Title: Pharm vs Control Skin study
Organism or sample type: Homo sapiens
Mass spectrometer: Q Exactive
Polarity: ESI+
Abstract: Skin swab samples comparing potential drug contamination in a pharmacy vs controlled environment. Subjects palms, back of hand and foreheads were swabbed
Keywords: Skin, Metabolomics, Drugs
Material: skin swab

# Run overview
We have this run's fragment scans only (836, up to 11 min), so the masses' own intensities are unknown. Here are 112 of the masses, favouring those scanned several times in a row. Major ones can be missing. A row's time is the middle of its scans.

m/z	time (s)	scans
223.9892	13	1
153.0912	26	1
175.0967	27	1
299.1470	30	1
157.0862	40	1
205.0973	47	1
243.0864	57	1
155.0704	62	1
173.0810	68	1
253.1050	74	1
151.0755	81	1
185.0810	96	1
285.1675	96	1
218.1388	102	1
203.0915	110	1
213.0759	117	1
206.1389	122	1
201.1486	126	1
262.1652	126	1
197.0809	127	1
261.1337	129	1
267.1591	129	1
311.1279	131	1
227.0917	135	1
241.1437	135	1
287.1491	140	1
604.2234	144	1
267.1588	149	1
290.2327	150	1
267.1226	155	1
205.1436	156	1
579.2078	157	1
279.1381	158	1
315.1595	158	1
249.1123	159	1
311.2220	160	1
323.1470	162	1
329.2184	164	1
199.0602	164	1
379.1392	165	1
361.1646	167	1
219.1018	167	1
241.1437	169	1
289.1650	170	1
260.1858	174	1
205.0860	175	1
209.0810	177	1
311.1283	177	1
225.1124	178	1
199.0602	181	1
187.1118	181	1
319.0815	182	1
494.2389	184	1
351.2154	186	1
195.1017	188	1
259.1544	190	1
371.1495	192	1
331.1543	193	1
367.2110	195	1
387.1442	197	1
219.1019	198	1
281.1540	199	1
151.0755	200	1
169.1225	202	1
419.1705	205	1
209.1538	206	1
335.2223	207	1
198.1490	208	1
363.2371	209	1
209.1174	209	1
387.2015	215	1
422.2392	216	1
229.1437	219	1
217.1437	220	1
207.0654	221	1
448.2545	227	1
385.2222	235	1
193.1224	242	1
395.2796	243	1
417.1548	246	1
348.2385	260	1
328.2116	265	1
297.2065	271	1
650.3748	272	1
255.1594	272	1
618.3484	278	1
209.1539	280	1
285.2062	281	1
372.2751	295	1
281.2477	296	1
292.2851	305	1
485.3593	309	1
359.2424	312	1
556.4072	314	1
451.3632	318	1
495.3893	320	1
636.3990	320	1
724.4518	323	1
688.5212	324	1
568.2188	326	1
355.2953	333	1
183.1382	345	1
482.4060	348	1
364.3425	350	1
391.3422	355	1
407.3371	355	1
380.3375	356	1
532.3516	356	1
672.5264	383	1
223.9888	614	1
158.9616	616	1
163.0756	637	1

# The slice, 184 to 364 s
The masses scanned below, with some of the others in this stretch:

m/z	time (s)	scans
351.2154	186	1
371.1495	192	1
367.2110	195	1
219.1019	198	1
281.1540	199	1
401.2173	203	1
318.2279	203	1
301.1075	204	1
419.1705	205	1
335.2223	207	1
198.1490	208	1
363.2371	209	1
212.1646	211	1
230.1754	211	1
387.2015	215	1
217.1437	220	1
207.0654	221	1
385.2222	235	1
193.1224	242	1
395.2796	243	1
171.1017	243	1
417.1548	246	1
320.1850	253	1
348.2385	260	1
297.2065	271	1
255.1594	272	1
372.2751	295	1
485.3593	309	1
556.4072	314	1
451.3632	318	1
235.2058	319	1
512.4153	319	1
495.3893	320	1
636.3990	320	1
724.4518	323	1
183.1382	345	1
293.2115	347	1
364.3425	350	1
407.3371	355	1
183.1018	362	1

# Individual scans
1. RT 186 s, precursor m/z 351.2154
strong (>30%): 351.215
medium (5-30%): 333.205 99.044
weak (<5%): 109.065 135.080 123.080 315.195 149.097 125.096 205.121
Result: Tentative composition C18H32NaO5+. This ion alone may not settle the call.
Annotated peaks: 99.044: C5H7O2+; 109.065: C7H9O+; 125.096: C8H13O+; 135.080: C9H11O+; 149.097: C10H13O+; 351.215: C18H32NaO5+ (precursor)

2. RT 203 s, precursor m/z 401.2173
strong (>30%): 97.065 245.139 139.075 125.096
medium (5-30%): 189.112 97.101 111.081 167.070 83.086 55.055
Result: Tentative composition C20H33O8+. The call may need more than this one scan.
Annotated peaks: 55.055: C4H7+; 83.086: C6H11+; 97.065: C6H9O+; 97.101: C7H13+; 111.081: C7H11O+; 125.096: C8H13O+; 139.075: C8H11O2+; 167.070: C9H11O3+; 189.112: C9H17O4+; 245.139: C12H21O5+

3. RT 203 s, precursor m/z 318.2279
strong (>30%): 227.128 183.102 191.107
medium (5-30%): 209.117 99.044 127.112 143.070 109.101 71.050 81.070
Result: Likely formula C16H28O5 ([M+NH4]+, ion C16H32NO5+). Some main peaks are unassigned, so the spectrum may be mixed.

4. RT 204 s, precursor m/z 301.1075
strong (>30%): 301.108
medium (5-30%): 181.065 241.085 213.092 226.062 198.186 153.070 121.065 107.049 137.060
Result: Likely formula C17H16O5 ([M+H]+, ion C17H17O5+).
Annotated peaks: 107.049: C7H7O+; 121.065: C8H9O+; 137.060: C8H9O2+; 153.070: C12H9+; 181.065: C13H9O+; 213.092: C14H13O2+; 226.062: C14H10O3+•; 241.085: C15H13O3+; 301.108: C17H17O5+ (precursor)
Possible structures for C17H16O5 [M+H]+ (probability): 14% COc1cc(C=Cc2cc(C=O)c(O)c(OC)c2)ccc1O; 5% COc1cc(C=Cc2cc(C=O)cc(OC)c2O)ccc1O (in silico); 81% not listed

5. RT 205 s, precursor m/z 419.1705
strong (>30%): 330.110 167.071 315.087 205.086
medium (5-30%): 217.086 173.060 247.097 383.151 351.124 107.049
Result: Tentatively syringaresinol, COc1cc(C2OCC3C(c4cc(OC)c(O)c(OC)c4)OCC23)cc(OC)c1O (C22H26O8, [M+H]+).
Annotated peaks: 107.049: C7H7O+; 167.071: C9H11O3+; 173.060: C11H9O2+; 205.086: C12H13O3+; 217.086: C13H13O3+; 247.097: C14H15O4+; 315.087: C17H15O6+; 330.110: C18H18O6+•
Possible structures for C22H26O8 [M+H]+ (probability): 56% syringaresinol, COc1cc(C2OCC3C(c4cc(OC)c(O)c(OC)c4)OCC23)cc(OC)c1O; 44% not listed

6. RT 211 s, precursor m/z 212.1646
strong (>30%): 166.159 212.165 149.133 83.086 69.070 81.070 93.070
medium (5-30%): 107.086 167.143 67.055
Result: Level 3: related to the [M+H-H2O]+ ion of Dodecanedioic acid, O=C(O)CCCCCCCCCCC(=O)O, with +HN -O (-0.9840 Da). That gives C12H22NO2+. Treat the relationship as a lead only.
Annotated peaks: 67.055: C5H7+; 69.070: C5H9+; 81.070: C6H9+; 83.086: C6H11+; 93.070: C7H9+; 107.086: C8H11+; 149.133: C11H17+; 166.159: C11H20N+; 167.143: C11H19O+; 212.165: C12H22NO2+ (precursor)

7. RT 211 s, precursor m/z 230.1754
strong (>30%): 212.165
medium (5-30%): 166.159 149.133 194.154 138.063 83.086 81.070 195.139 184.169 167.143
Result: Likely formula C12H23NO3 ([M+H]+, ion C12H24NO3+). Likely class: Fatty Acyls.
Annotated peaks: 81.070: C6H9+; 83.086: C6H11+; 149.133: C11H17+; 166.159: C11H20N+; 167.143: C11H19O+; 184.169: C11H22NO+; 194.154: C12H20NO+; 195.139: C12H19O2+; 212.165: C12H22NO2+
Possible structures for C12H23NO3 [M+H]+ (probability): 21% 12-amino-12-oxododecanoic acid, NC(=O)CCCCCCCCCCC(=O)O (in silico); 79% not listed

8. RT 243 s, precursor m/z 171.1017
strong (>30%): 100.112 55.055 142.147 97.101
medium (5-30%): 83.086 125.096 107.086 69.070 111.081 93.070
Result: Likely formula C9H14O3 ([M+H]+, ion C9H15O3+).
Annotated peaks: 55.055: C4H7+; 69.070: C5H9+; 83.086: C6H11+; 93.070: C7H9+; 97.101: C7H13+; 107.086: C8H11+; 111.081: C7H11O+; 125.096: C8H13O+

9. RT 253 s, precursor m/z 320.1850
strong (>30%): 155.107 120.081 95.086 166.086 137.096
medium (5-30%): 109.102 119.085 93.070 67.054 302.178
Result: Likely formula C18H25NO4 ([M+H]+, ion C18H26NO4+). Likely class: Carboxylic acids and derivatives.
Annotated peaks: 67.054: C5H7+; 93.070: C7H9+; 95.086: C7H11+; 109.102: C8H13+; 119.085: C9H11+; 120.081: C8H10N+; 137.096: C9H13O+; 155.107: C9H15O2+; 166.086: C9H12NO2+

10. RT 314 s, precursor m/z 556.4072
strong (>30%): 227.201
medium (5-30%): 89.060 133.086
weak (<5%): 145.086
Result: Likely formula C27H54O10 ([M+NH4]+, ion C27H58NO10+).
Annotated peaks: 89.060: C4H9O2+; 133.086: C6H13O3+; 145.086: C7H13O3+; 227.201: C14H27O2+
Possible structures for C27H54O10 [M+NH4]+ (probability): 9% CCCCCCCCCCCC(=O)OCCOCC(O)COCCOCCOCCOCCOCCO (in silico); 7% CCCCCCCCCCCC(=O)OCCOCCOCC(O)COCCOCCOCCOCCO (in silico); 84% not listed

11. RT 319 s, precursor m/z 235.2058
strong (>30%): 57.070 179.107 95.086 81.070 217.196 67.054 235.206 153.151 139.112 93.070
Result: Ion formula C16H27O+; adduct and structure open.
Annotated peaks: 57.070: C4H9+; 67.054: C5H7+; 81.070: C6H9+; 93.070: C7H9+; 95.086: C7H11+; 139.112: C9H15O+; 217.196: C16H25+; 235.206: C16H27O+ (precursor)

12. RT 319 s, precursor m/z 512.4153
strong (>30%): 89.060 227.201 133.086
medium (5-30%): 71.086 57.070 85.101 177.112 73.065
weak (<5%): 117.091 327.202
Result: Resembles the [M+NH4]+ spectrum of Polidocanol (CCCCCCCCCCCCOCCOCCOCCOCCOCCOCCOCCOCCOCCO, m/z 600.4681); the precursor differs by -C4H8O2. Likely C26H54O8, observed as [M+NH4]+. The formula is firmer than the structure.
Annotated peaks: 57.070: C4H9+; 71.086: C5H11+; 73.065: C4H9O+; 85.101: C6H13+; 89.060: C4H9O2+; 117.091: C6H13O2+; 133.086: C6H13O3+; 177.112: C8H17O4+; 327.202: C14H31O8+

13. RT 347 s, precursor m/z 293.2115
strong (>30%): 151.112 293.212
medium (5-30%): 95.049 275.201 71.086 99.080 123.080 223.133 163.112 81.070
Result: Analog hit: FA 18:3;O | [M+H]+ | delta -2.0157 | -H2. That gives C18H28O3 ([M+H]+). The link is tentative.
Annotated peaks: 71.086: C5H11+; 81.070: C6H9+; 95.049: C6H7O+; 99.080: C6H11O+; 151.112: C10H15O+; 163.112: C11H15O+; 275.201: C18H27O2+; 293.212: C18H29O3+ (precursor)

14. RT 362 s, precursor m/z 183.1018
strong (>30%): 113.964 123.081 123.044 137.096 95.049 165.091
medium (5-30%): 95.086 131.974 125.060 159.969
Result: Likely formula C10H14O3 ([M+H]+, ion C10H15O3+).
Annotated peaks: 95.049: C6H7O+; 95.086: C7H11+; 123.044: C7H7O2+; 125.060: C7H9O2+; 137.096: C9H13O+; 165.091: C10H13O2+

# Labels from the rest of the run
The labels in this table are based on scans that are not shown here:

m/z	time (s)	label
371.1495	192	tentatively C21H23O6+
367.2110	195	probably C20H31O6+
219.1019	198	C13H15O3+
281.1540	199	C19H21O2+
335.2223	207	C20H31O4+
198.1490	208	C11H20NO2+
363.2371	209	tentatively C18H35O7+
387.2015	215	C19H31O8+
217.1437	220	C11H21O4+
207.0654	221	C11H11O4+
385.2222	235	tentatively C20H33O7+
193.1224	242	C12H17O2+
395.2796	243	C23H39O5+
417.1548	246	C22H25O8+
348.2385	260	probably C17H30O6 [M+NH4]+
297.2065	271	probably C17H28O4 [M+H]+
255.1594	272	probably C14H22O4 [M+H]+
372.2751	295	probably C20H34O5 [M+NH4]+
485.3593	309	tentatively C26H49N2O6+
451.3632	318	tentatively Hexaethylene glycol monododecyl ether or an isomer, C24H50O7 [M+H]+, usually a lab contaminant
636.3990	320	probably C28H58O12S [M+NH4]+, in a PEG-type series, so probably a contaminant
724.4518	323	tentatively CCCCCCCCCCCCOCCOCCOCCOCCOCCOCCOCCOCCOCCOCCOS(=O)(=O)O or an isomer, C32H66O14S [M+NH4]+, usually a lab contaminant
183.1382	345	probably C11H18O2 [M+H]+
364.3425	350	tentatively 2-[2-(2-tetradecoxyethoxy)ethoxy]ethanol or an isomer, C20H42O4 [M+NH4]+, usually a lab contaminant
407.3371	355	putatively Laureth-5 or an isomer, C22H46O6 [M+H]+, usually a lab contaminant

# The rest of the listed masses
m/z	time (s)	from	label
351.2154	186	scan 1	tentatively C18H32NaO5+
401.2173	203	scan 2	tentatively C20H33O8+
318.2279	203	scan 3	probably C16H28O5 [M+NH4]+ (the spectrum may be mixed)
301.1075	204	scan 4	probably C17H16O5 [M+H]+
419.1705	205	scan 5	tentatively syringaresinol, C22H26O8 [M+H]+
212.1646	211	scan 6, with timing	probably [M+H-H2O]+ of the molecule that gives 230.1754 (C12H23NO3)
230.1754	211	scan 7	probably C12H23NO3 [M+H]+
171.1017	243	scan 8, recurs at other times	probably C9H14O3 [M+H]+ (perhaps background, or a peak's tail)
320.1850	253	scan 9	probably C18H25NO4 [M+H]+
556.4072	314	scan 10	probably C27H54O10 [M+NH4]+
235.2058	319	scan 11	C16H27O+
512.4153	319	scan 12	probably C26H54O8 [M+NH4]+, in a PEG-type series, so probably a contaminant
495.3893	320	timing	probably [M+H]+ of the molecule that gives 512.4153 (C26H54O8), in a PEG-type series, so probably a contaminant
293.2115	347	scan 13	probably C18H28O3 [M+H]+
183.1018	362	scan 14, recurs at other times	probably C10H14O3 [M+H]+ (perhaps background, or a peak's tail)

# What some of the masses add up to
- At 211 s, 2 masses probably come from one molecule, C12H23NO3: 230.1754 [M+H]+ and 212.1646 [M+H-H2O]+.
- At 319 s, 2 masses probably come from one molecule, C26H54O8, in a PEG-type series, so probably a contaminant: 512.4153 [M+NH4]+ and 495.3893 [M+H]+.